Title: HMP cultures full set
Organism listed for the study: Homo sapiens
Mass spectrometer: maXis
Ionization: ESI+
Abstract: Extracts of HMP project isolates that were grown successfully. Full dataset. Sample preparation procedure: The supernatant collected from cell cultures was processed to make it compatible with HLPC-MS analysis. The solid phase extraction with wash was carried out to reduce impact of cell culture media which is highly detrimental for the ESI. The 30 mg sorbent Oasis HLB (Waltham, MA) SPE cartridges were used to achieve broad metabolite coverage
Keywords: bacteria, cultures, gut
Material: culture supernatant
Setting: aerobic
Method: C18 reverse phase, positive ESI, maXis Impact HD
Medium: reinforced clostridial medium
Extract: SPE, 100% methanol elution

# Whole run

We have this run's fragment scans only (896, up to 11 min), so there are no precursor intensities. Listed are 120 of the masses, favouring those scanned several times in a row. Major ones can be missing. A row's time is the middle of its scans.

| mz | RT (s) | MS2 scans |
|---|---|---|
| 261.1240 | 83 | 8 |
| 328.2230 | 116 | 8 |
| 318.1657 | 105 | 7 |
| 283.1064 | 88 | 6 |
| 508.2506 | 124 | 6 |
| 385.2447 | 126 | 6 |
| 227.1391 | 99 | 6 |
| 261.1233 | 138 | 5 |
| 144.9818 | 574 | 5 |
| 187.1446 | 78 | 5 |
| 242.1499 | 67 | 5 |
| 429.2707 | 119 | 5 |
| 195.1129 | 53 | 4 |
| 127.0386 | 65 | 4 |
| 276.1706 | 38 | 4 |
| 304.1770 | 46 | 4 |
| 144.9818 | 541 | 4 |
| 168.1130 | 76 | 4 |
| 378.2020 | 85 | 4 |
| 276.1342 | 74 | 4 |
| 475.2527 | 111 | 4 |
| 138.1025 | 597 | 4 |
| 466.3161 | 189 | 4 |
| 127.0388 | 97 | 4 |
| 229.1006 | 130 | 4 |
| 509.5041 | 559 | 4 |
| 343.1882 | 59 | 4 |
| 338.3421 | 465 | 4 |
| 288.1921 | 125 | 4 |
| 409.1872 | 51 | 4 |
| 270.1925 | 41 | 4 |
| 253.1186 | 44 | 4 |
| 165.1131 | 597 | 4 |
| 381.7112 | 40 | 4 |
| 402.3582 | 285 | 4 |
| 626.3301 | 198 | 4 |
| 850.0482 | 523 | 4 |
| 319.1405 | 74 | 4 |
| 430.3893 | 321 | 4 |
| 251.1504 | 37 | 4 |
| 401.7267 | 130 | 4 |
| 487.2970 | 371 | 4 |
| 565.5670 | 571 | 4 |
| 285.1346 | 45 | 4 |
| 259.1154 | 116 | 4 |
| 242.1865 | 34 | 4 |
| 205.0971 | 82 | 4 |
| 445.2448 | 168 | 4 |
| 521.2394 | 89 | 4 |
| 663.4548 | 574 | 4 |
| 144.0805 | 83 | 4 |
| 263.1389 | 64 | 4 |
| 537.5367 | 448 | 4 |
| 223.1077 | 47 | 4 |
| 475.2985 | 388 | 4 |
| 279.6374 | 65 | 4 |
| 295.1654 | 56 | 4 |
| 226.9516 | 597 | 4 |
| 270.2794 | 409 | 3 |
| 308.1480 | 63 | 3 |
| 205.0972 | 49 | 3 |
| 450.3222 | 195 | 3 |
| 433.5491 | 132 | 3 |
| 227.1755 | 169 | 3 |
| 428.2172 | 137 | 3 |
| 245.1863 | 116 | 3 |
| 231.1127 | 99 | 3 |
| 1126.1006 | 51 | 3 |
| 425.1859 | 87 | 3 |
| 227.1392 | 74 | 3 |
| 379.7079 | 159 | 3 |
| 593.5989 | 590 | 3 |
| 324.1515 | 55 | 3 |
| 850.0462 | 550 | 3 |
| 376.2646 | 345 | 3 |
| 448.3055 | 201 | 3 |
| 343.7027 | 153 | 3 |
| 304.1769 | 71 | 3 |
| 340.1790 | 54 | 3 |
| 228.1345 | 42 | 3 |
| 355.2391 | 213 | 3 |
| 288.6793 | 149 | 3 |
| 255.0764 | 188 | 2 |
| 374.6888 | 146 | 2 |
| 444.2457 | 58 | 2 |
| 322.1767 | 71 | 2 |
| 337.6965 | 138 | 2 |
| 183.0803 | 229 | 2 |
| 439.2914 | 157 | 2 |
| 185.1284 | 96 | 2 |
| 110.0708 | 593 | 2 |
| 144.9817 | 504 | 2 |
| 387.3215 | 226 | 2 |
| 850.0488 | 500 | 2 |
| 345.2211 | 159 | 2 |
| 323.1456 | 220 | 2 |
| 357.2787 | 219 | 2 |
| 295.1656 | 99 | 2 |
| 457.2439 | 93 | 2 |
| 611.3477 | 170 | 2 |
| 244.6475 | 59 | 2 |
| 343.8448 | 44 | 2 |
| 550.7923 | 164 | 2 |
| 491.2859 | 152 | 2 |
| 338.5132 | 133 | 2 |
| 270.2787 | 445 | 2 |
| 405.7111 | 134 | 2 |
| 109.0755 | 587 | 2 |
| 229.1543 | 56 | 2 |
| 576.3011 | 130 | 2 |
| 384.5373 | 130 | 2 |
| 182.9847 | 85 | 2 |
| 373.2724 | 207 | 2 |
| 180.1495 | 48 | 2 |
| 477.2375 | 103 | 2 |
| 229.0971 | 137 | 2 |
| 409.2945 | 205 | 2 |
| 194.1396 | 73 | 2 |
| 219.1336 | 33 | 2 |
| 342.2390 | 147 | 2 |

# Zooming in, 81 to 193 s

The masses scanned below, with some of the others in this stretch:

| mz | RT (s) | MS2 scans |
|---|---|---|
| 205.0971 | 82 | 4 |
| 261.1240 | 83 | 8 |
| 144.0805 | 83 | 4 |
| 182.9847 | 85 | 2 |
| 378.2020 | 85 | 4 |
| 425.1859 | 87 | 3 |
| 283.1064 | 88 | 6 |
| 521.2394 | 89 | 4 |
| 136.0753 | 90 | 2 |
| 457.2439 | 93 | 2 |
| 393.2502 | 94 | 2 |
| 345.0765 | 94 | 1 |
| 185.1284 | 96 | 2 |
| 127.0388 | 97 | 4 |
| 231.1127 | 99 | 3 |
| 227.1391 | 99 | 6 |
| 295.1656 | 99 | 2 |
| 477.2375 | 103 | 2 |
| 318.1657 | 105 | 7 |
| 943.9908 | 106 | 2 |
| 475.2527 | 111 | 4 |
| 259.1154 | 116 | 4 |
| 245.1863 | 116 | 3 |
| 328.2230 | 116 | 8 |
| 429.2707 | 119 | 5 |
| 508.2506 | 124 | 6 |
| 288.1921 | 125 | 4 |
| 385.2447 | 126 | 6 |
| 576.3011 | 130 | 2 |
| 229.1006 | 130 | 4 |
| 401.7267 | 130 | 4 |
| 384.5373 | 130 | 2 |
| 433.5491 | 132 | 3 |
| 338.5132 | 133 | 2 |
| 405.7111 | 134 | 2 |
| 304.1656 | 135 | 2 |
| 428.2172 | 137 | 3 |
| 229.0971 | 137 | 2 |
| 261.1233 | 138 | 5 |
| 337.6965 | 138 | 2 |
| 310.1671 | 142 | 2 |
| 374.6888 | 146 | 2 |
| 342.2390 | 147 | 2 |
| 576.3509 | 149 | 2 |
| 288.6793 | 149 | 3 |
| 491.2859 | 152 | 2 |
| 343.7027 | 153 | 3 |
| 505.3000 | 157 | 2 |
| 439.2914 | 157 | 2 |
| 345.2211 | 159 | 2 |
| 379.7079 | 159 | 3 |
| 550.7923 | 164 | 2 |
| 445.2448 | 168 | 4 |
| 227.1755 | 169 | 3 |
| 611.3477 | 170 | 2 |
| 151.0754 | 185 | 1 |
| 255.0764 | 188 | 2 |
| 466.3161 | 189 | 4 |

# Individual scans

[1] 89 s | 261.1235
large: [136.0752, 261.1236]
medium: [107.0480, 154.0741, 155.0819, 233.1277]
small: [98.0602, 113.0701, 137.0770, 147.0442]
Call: Formula C14H16N2O3, ion [M+H]+. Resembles cyclo(tyrosyl-prolyl) (O=C1C(Cc2ccc(O)cc2)N=C(O)C2CCCN12) but not peak for peak; possibly an isomer. Belongs to Organic acids and derivatives > Carboxylic acids and derivatives.
Annotated peaks: 98.0602 = C5H8NO+ | 107.0480 = C7H7O+ | 113.0701 = C5H9N2O+ | 136.0752 = C8H10NO+ | 147.0442 = C9H7O2+ | 154.0741 = C7H10N2O2+• | 155.0819 = C7H11N2O2+ | 233.1277 = C13H17N2O2+ loss of CO | 261.1236 = precursor

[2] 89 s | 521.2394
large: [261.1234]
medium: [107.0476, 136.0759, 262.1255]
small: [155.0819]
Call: Ion formula C28H33N4O6+; adduct and structure open. Estimated probability 1.00. Class: Carboxylic acids and derivatives.
Annotated peaks: 136.0759 = C8H10NO+ | 155.0819 = C7H11N2O2+ | 261.1234 = C14H17N2O3+

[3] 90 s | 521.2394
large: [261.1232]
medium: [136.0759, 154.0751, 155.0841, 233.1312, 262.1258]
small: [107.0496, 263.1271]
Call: Ion formula C28H33N4O6+; adduct and structure open. Estimated probability 1.00. Class: Carboxylic acids and derivatives.
Annotated peaks: 107.0496 = C7H7O+ | 136.0759 = C8H10NO+ | 155.0841 = C12H11+ | 233.1312 = C18H17+ | 261.1232 = C14H17N2O3+

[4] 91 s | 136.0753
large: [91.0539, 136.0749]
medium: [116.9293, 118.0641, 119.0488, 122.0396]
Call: Ion formula C8H10NO+; adduct and structure open. Possibly formed in the source. Estimated probability 1.00.
Annotated peaks: 91.0539 = C7H7+ loss of CH3NO | 118.0641 = C8H8N+ loss of H2O | 119.0488 = C8H7O+ loss of NH3 | 136.0749 = precursor

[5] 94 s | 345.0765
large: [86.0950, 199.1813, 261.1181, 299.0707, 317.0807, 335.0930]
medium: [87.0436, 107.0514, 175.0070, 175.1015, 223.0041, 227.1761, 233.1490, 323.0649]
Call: Mass differences fit CO to 317.0807, CH2O2 to 299.0707. Low-mass fragments fit 87.0436 C4H7O2+, 86.0950 C5H12N+.

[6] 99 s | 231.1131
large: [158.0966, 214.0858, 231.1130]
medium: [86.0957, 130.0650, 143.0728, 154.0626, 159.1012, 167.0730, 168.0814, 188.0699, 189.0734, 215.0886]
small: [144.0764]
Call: Tentative: Tetrahydroharman-3-carboxylic acid (C13H14N2O2, [M+H]+), CC1NC(C(=O)O)Cc2c1[nH]c1ccccc21, or a close isomer. Class: Alkaloids and derivatives / Harmala alkaloids.
Annotated peaks: 130.0650 = C9H8N+ | 158.0966 = C11H12N+ loss of C2H3NO2 | 168.0814 = C12H10N+ loss of CH5NO2 | 188.0699 = C11H10NO2+ loss of C2H5N | 214.0858 = C13H12NO2+ loss of NH3 | 231.1130 = precursor

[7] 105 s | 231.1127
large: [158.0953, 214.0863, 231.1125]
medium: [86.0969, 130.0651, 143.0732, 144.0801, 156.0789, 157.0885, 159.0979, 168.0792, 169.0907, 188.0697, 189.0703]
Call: C13H14N2O2, [M+H]+: Tetrahydroharman-3-carboxylic acid or an isomer (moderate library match). CC1NC(C(=O)O)Cc2c1[nH]c1ccccc21. (Alkaloids and derivatives / Harmala alkaloids).
Annotated peaks: 130.0651 = C9H8N+ | 143.0732 = C10H9N+• | 144.0801 = C10H10N+ loss of C3H5NO2 | 158.0953 = C11H12N+ loss of C2H3NO2 | 168.0792 = C12H10N+ loss of CH5NO2 | 188.0697 = C11H10NO2+ loss of C2H5N | 214.0863 = C13H12NO2+ loss of NH3 | 231.1125 = precursor

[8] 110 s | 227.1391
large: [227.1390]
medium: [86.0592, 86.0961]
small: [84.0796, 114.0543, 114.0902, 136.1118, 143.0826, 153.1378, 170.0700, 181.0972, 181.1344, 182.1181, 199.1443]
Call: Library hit: cyclo(L-Leu-L-4-Hyp); C11H18N2O3; [M+H]+; C1C(O)CN2C(=O)C(CC(C)C)NC(=O)C12. No standard was run, so an isomer is possible. Compound class: Organic acids and derivatives > Carboxylic acids and derivatives.
Annotated peaks: 86.0592 = C4H8NO+ | 86.0961 = C5H12N+ | 114.0543 = C5H8NO2+ | 114.0902 = C6H12NO+ | 136.1118 = C9H14N+ loss of C2H5NO3 | 153.1378 = C9H17N2+ loss of C2H2O3 | 199.1443 = C10H19N2O2+ loss of CO | 227.1390 = precursor

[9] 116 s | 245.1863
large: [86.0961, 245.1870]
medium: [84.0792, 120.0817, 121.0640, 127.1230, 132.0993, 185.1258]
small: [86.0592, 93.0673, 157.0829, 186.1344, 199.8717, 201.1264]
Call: Ion C12H25N2O3+, likely [M+H]+ of C12H24N2O3; structure open. Estimated probability 0.93. Class: Carboxylic acids and derivatives.
Structure candidates for C12H24N2O3 [M+H]+, most likely first: Leucylleucine, CC(C)CC(N)C(=O)NC(CC(C)C)C(=O)O, p=0.11 | H-Leu-Ile-OH, CCC(C)C(NC(=O)C(N)CC(C)C)C(=O)O, p=0.07 | none of these, p=0.82
Annotated peaks: 86.0592 = C4H8NO+ | 86.0961 = C5H12N+ | 121.0640 = C8H9O+ | 127.1230 = C7H15N2+ | 245.1870 = precursor

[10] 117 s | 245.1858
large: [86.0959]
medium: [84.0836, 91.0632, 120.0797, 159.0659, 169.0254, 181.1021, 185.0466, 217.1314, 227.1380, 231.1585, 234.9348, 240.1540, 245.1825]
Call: Ion C12H25N2O3+, likely [M+H]+ of C12H24N2O3; structure open. Estimated probability 0.90. Class: Carboxylic acids and derivatives.
Structure candidates for C12H24N2O3 [M+H]+, most likely first: Leucylleucine, CC(C)CC(N)C(=O)NC(CC(C)C)C(=O)O, p=0.10 | H-Leu-Ile-OH, CCC(C)C(NC(=O)C(N)CC(C)C)C(=O)O, p=0.04 | none of these, p=0.86
Annotated peaks: 86.0959 = C5H12N+ | 120.0797 = C8H10N+ | 245.1825 = precursor

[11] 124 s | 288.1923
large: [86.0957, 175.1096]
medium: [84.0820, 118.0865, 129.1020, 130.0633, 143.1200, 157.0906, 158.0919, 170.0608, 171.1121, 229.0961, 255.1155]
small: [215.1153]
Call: Ion C13H26N3O4+, likely [M+H]+ of C13H25N3O4; structure open. Estimated probability 0.94.
Structure candidates for C13H25N3O4 [M+H]+, most likely first: Ile-Gly-Val, CCC(C)C(N)C(=O)NCC(=O)NC(C(=O)O)C(C)C, p=0.14 | Leu-Gly-Val, CC(C)CC(N)C(=O)NCC(=O)NC(C(=O)O)C(C)C, p=0.13 | none of these, p=0.73
Annotated peaks: 86.0957 = C5H12N+ | 118.0865 = C5H12NO2+ | 129.1020 = C6H13N2O+ | 158.0919 = C6H12N3O2+ | 171.1121 = C8H15N2O2+ | 175.1096 = C10H13N3+•

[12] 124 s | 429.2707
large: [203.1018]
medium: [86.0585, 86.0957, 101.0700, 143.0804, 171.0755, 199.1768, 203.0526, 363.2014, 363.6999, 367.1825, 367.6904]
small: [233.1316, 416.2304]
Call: Ion C20H37N4O6+, likely [M+H]+ of C20H36N4O6; structure open. Estimated probability 0.92.
Annotated peaks: 86.0957 = C5H12N+ | 101.0700 = C4H9N2O+ | 143.0804 = C6H11N2O2+ | 171.0755 = C7H11N2O3+ | 203.1018 = C8H15N2O4+ | 233.1316 = C18H17+ | 363.2014 = C18H27N4O4+

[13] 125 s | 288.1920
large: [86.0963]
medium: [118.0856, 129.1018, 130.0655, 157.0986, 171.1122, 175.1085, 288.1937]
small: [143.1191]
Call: Ion C13H26N3O4+, likely [M+H]+ of C13H25N3O4; structure open. Estimated probability 0.98.
Structure candidates for C13H25N3O4 [M+H]+, most likely first: Gly-Val-Leu, CC(C)CC(NC(=O)C(NC(=O)CN)C(C)C)C(=O)O, p=0.10 | Gly-Leu-Val, CC(C)CC(NC(=O)CN)C(=O)NC(C(=O)O)C(C)C, p=0.08 | Leu-Gly-Val, CC(C)CC(N)C(=O)NCC(=O)NC(C(=O)O)C(C)C, p=0.07 | Gly-Ile-Val, CCC(C)C(NC(=O)CN)C(=O)NC(C(=O)O)C(C)C, p=0.06 | Gly-Val-Ile, CCC(C)C(NC(=O)C(NC(=O)CN)C(C)C)C(=O)O, p=0.05 | none of these, p=0.64
Annotated peaks: 86.0963 = C5H12N+ | 118.0856 = C5H12NO2+ | 129.1018 = C6H13N2O+ | 130.0655 = C9H8N+ | 171.1122 = C8H15N2O2+ | 175.1085 = C7H15N2O3+ | 288.1937 = precursor

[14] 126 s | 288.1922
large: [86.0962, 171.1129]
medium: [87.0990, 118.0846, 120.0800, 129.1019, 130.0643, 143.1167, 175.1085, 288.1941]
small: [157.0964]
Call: Ion C13H26N3O4+, likely [M+H]+ of C13H25N3O4; structure open. Estimated probability 0.98.
Structure candidates for C13H25N3O4 [M+H]+, most likely first: Gly-Val-Leu, CC(C)CC(NC(=O)C(NC(=O)CN)C(C)C)C(=O)O, p=0.10 | Gly-Leu-Val, CC(C)CC(NC(=O)CN)C(=O)NC(C(=O)O)C(C)C, p=0.08 | Leu-Gly-Val, CC(C)CC(N)C(=O)NCC(=O)NC(C(=O)O)C(C)C, p=0.07 | Gly-Ile-Val, CCC(C)C(NC(=O)CN)C(=O)NC(C(=O)O)C(C)C, p=0.06 | Gly-Val-Ile, CCC(C)C(NC(=O)C(NC(=O)CN)C(C)C)C(=O)O, p=0.05 | none of these, p=0.64
Annotated peaks: 86.0962 = C5H12N+ | 120.0800 = C8H10N+ | 129.1019 = C6H13N2O+ | 130.0643 = C9H8N+ | 143.1167 = C7H15N2O+ | 157.0964 = C7H13N2O2+ | 171.1129 = C8H15N2O2+ | 175.1085 = C7H15N2O3+ | 288.1941 = precursor

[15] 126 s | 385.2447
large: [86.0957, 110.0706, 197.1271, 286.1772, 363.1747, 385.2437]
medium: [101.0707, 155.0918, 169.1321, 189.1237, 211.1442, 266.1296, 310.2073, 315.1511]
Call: Ion C18H33N4O5+, likely [M+H]+ of C18H32N4O5; structure open. Estimated probability 0.95. Class: Polypeptides.
Structure candidates for C18H32N4O5 [M+H]+, most likely first: CC(C)CC(NC(=O)C1CCCN1C(=O)C(N)C(C)C)C(=O)NCC(=O)O (in silico), p=0.15 | CCC(C)C(NC(=O)C1CCCN1C(=O)C(N)C(C)C)C(=O)NCC(=O)O (in silico), p=0.04 | none of these, p=0.81
Annotated peaks: 86.0957 = C5H12N+ | 101.0707 = C4H9N2O+ | 110.0706 = C5H8N3+ | 155.0918 = C6H11N4O+ | 169.1321 = C9H17N2O+ | 189.1237 = C8H17N2O3+ | 197.1271 = C10H17N2O2+ | 211.1442 = C11H19N2O2+ | 385.2437 = precursor

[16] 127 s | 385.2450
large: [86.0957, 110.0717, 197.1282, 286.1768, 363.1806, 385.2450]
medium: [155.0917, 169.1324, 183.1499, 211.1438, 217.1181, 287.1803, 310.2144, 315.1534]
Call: Ion C18H33N4O5+, likely [M+H]+ of C18H32N4O5; structure open. Estimated probability 0.95. Class: Polypeptides.
Structure candidates for C18H32N4O5 [M+H]+, most likely first: CC(C)CC(NC(=O)C1CCCN1C(=O)C(N)C(C)C)C(=O)NCC(=O)O (in silico), p=0.15 | CCC(C)C(NC(=O)C1CCCN1C(=O)C(N)C(C)C)C(=O)NCC(=O)O (in silico), p=0.04 | none of these, p=0.81
Annotated peaks: 86.0957 = C5H12N+ | 110.0717 = C5H8N3+ | 155.0917 = C6H11N4O+ | 169.1324 = C9H17N2O+ | 183.1499 = C10H19N2O+ | 197.1282 = C10H17N2O2+ | 211.1438 = C11H19N2O2+ | 217.1181 = C9H17N2O4+ | 385.2450 = precursor

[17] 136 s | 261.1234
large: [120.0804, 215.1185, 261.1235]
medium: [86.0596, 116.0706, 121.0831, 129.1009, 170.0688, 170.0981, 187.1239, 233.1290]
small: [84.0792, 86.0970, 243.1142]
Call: Ion formula C14H17N2O3+; adduct and structure open. Estimated probability 1.00. Class: Carboxylic acids and derivatives.
Annotated peaks: 86.0596 = C4H8NO+ | 86.0970 = C5H12N+ | 116.0706 = C5H10NO2+ | 120.0804 = C8H10N+ | 129.1009 = C6H13N2O+ | 170.0688 = C7H10N2O3+• | 187.1239 = C12H15N2+ loss of C2H2O3 | 215.1185 = C13H15N2O+ loss of CH2O2 | 233.1290 = C13H17N2O2+ loss of CO | 261.1235 = precursor

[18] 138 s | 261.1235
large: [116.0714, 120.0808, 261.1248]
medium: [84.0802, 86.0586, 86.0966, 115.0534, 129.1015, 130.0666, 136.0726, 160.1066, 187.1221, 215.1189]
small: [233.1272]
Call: Ion formula C14H17N2O3+; adduct and structure open. Estimated probability 1.00. Class: Carboxylic acids and derivatives.
Annotated peaks: 84.0802 = C5H10N+ | 86.0586 = C4H8NO+ | 86.0966 = C5H12N+ | 115.0534 = C9H7+ | 116.0714 = C5H10NO2+ | 120.0808 = C8H10N+ | 129.1015 = C6H13N2O+ | 187.1221 = C12H15N2+ loss of C2H2O3 | 215.1189 = C13H15N2O+ loss of CH2O2 | 233.1272 = C13H17N2O2+ loss of CO | 261.1248 = precursor

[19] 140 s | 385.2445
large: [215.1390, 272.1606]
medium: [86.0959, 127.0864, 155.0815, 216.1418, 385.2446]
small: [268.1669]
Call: Ion C18H33N4O5+, likely [M+H]+ of C18H32N4O5; structure open. Estimated probability 1.00. Class: Polypeptides.
Structure candidates for C18H32N4O5 [M+H]+, most likely first: CCC(C)C(N)C(=O)NCC(=O)N1CCCC1C(=O)NC(C(=O)O)C(C)C (in silico), p=0.11 | CC(C)CC(N)C(=O)NCC(=O)N1CCCC1C(=O)NC(C(=O)O)C(C)C (in silico), p=0.11 | none of these, p=0.78
Annotated peaks: 86.0959 = C5H12N+ | 127.0864 = C6H11N2O+ | 155.0815 = C7H11N2O2+ | 215.1390 = C10H19N2O3+ | 272.1606 = C12H22N3O4+ | 385.2446 = precursor

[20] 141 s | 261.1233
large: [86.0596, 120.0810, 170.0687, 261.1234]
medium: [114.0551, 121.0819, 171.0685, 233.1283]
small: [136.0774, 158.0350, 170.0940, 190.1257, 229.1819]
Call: Ion formula C14H17N2O3+; adduct and structure open. Estimated probability 1.00. Class: Carboxylic acids and derivatives.
Annotated peaks: 86.0596 = C4H8NO+ | 114.0551 = C5H8NO2+ | 120.0810 = C8H10N+ | 170.0687 = C7H10N2O3+• | 233.1283 = C13H17N2O2+ loss of CO | 261.1234 = precursor

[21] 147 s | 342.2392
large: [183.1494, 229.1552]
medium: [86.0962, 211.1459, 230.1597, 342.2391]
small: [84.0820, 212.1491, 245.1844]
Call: Tentative: diprotin A (C17H31N3O4, [M+H]+), CCC(C)C(N)C(=O)N1CCCC1C(=O)NC(C(=O)O)C(C)CC, or a close isomer. Class: Carboxylic acids and derivatives.
Annotated peaks: 86.0962 = C5H12N+ | 183.1494 = C10H19N2O+ | 211.1459 = C16H19+ | 229.1552 = C11H21N2O3+ | 342.2391 = precursor

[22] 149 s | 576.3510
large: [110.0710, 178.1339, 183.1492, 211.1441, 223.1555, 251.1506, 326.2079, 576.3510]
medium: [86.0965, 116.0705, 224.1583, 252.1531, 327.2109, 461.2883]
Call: Ion C28H46N7O6+, likely [M+H]+ of C28H45N7O6; structure open. Estimated probability 0.99. Class: Polypeptides.
Structure candidates for C28H45N7O6 [M+H]+, most likely first: CC(C)CC(NC(=O)C1CCCN1C(=O)C(CC(C)C)NC(=O)C(N)Cc1cnc[nH]1)C(=O)N1CCCC1C(=O)O, p=0.13 | CCC(C)C(NC(=O)C1CCCN1C(=O)C(NC(=O)C(N)Cc1cnc[nH]1)C(C)CC)C(=O)N1CCCC1C(=O)O (in silico), p=0.04 | CCC(C)C(NC(=O)C(N)Cc1cnc[nH]1)C(=O)N1CCCC1C(=O)NC(CC(C)C)C(=O)N1CCCC1C(=O)O (in silico), p=0.03 | none of these, p=0.80
Annotated peaks: 86.0965 = C5H12N+ | 110.0710 = C5H8N3+ | 116.0705 = C5H10NO2+ | 178.1339 = C10H16N3+ | 183.1492 = C10H19N2O+ | 211.1441 = C11H19N2O2+ | 223.1555 = C11H19N4O+ | 251.1506 = C12H19N4O2+ | 576.3510 = precursor

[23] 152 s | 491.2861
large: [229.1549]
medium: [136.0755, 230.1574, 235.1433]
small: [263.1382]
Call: Ion formula C25H39N4O6+; adduct and structure open. Estimated probability 0.99. Class: Carboxylic acids and derivatives.
Annotated peaks: 136.0755 = C8H10NO+ | 229.1549 = C11H21N2O3+ | 235.1433 = C13H19N2O2+ | 263.1382 = C14H19N2O3+

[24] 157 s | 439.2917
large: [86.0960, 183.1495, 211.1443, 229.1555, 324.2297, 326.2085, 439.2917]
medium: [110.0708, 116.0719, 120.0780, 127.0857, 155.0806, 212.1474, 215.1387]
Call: Ion C22H39N4O5+, likely [M+H]+ of C22H38N4O5; structure open. Estimated probability 0.94. Class: Polypeptides.
Structure candidates for C22H38N4O5 [M+H]+, most likely first: CC(C)CC(N)C(=O)N1CCCC1C(=O)NC(CC(C)C)C(=O)N1CCCC1C(=O)O (in silico), p=0.07 | CCC(C)C(N)C(=O)N1CCCC1C(=O)NC(CC(C)C)C(=O)N1CCCC1C(=O)O (in silico), p=0.04 | CCC(C)C(NC(=O)C1CCCN1C(=O)C(N)CC(C)C)C(=O)N1CCCC1C(=O)O (in silico), p=0.03 | none of these, p=0.86
Annotated peaks: 86.0960 = C5H12N+ | 110.0708 = C5H8N3+ | 127.0857 = C6H11N2O+ | 155.0806 = C7H11N2O2+ | 183.1495 = C10H19N2O+ | 211.1443 = C11H19N2O2+ | 215.1387 = C10H19N2O3+ | 229.1555 = C11H21N2O3+ | 439.2917 = precursor

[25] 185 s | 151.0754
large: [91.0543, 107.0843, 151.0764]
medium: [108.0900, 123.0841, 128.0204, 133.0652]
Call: Ion formula C9H11O2+; adduct and structure open. Estimated probability 1.00. Class: Benzene and substituted derivatives.
Annotated peaks: 91.0543 = C7H7+ loss of C2H4O2 | 107.0843 = C8H11+ loss of CO2 | 133.0652 = C9H9O+ loss of H2O | 151.0764 = precursor

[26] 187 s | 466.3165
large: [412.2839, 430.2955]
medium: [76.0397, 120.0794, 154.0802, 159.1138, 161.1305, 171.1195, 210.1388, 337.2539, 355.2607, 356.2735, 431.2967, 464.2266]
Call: Ion formula C26H44NO6+; adduct and structure open. Estimated probability 1.00. Class: Steroids and steroid derivatives.
Annotated peaks: 76.0397 = C2H6NO2+ | 120.0794 = C8H10N+ | 337.2539 = C24H33O+ | 355.2607 = C24H35O2+ | 412.2839 = C26H38NO3+ loss of 3 H2O | 430.2955 = C26H40NO4+ loss of 2 H2O

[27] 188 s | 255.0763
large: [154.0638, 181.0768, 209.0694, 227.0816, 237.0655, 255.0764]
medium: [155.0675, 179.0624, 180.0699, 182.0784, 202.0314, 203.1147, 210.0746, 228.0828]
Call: Ion C14H11N2O3+, likely [M+H]+ of C14H10N2O3; structure open. Estimated probability 0.95.
Structure candidates for C14H10N2O3 [M+H]+, most likely first: 9H-Pyrido(3,4-b)indole-3-carboxylic acid, 1-acetyl-, CC(=O)c1nc(C(=O)O)cc2c1[nH]c1ccccc12, p=0.15 | O=C(O)c1cc2c([nH]c3ccccc32)c(C=CO)n1 (in silico), p=0.10 | none of these, p=0.75
Annotated peaks: 154.0638 = C11H8N+ | 181.0768 = C12H9N2+ loss of C2H2O3 | 209.0694 = C13H9N2O+ loss of CH2O2 | 227.0816 = C13H11N2O2+ loss of CO | 237.0655 = C14H9N2O2+ loss of H2O | 255.0764 = precursor

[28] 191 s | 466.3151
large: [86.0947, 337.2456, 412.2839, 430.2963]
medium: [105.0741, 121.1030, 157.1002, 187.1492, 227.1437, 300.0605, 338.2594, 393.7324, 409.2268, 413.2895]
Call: Ion formula C26H44NO6+; adduct and structure open. Estimated probability 0.99. Class: Steroids and steroid derivatives.
Annotated peaks: 157.1002 = C12H13+ | 227.1437 = C16H19O+ | 412.2839 = C26H38NO3+ loss of 3 H2O | 430.2963 = C26H40NO4+ loss of 2 H2O

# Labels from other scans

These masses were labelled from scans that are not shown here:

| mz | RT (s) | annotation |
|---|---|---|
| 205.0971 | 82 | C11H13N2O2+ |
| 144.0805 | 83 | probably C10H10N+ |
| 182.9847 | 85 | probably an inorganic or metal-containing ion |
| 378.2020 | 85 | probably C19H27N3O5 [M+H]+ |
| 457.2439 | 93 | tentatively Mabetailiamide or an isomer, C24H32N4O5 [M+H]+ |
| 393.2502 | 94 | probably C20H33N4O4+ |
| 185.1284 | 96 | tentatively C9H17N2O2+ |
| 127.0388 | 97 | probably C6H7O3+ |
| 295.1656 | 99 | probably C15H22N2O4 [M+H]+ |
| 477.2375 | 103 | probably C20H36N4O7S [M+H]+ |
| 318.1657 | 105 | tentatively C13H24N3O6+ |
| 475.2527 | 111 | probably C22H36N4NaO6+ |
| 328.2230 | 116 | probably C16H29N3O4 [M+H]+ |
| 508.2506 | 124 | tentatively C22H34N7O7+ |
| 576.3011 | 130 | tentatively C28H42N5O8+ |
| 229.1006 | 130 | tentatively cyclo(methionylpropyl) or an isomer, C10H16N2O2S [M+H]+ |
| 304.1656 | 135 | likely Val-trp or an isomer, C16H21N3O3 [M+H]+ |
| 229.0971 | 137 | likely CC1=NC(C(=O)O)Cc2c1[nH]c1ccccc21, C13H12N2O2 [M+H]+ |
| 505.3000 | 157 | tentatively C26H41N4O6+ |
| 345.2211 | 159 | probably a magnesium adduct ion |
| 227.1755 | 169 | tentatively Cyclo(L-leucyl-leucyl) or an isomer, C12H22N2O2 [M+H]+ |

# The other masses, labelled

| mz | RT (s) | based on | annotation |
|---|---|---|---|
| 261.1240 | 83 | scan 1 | tentatively cyclo(tyrosyl-prolyl) or an isomer, C14H16N2O3 [M+H]+ |
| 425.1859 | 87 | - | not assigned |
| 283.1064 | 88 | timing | probably [M+Na]+ of the molecule that gives 261.1240 (tentatively cyclo(tyrosyl-prolyl) or an isomer) |
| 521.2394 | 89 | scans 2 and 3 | C28H33N4O6+ |
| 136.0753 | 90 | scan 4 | C8H10NO+ |
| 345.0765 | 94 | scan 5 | not assigned |
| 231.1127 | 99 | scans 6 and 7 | tentatively Tetrahydroharman-3-carboxylic acid or an isomer, C13H14N2O2 [M+H]+ |
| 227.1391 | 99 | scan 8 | putatively cyclo(L-Leu-L-4-Hyp) or an isomer, C11H18N2O3 [M+H]+ |
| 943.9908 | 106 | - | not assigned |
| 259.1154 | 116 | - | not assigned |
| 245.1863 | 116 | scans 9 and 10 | probably C12H24N2O3 [M+H]+ |
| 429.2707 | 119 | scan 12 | probably C20H36N4O6 [M+H]+ |
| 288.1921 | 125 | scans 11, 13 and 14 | probably C13H25N3O4 [M+H]+ |
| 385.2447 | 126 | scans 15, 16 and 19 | probably C18H32N4O5 [M+H]+ |
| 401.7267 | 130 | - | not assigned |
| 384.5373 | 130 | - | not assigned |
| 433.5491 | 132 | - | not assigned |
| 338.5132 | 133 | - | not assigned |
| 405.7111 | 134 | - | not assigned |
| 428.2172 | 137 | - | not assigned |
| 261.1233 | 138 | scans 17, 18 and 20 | C14H17N2O3+ |
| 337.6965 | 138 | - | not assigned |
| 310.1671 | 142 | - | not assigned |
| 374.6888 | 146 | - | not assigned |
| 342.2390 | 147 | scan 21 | tentatively diprotin A or an isomer, C17H31N3O4 [M+H]+ |
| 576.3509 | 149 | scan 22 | probably C28H45N7O6 [M+H]+ |
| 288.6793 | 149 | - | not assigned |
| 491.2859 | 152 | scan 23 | C25H39N4O6+ |
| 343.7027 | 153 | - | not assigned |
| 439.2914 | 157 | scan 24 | probably C22H38N4O5 [M+H]+ |
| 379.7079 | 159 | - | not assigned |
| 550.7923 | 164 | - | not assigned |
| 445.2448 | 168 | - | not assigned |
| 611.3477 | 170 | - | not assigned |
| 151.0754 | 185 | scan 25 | C9H11O2+ |
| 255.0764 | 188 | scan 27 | probably C14H10N2O3 [M+H]+ |
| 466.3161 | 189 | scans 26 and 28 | C26H44NO6+ |

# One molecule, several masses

- At 83 s, 2 masses probably come from one molecule, tentatively cyclo(tyrosyl-prolyl) or an isomer (C14H16N2O3): 261.1240 [M+H]+ and 283.1064 [M+Na]+.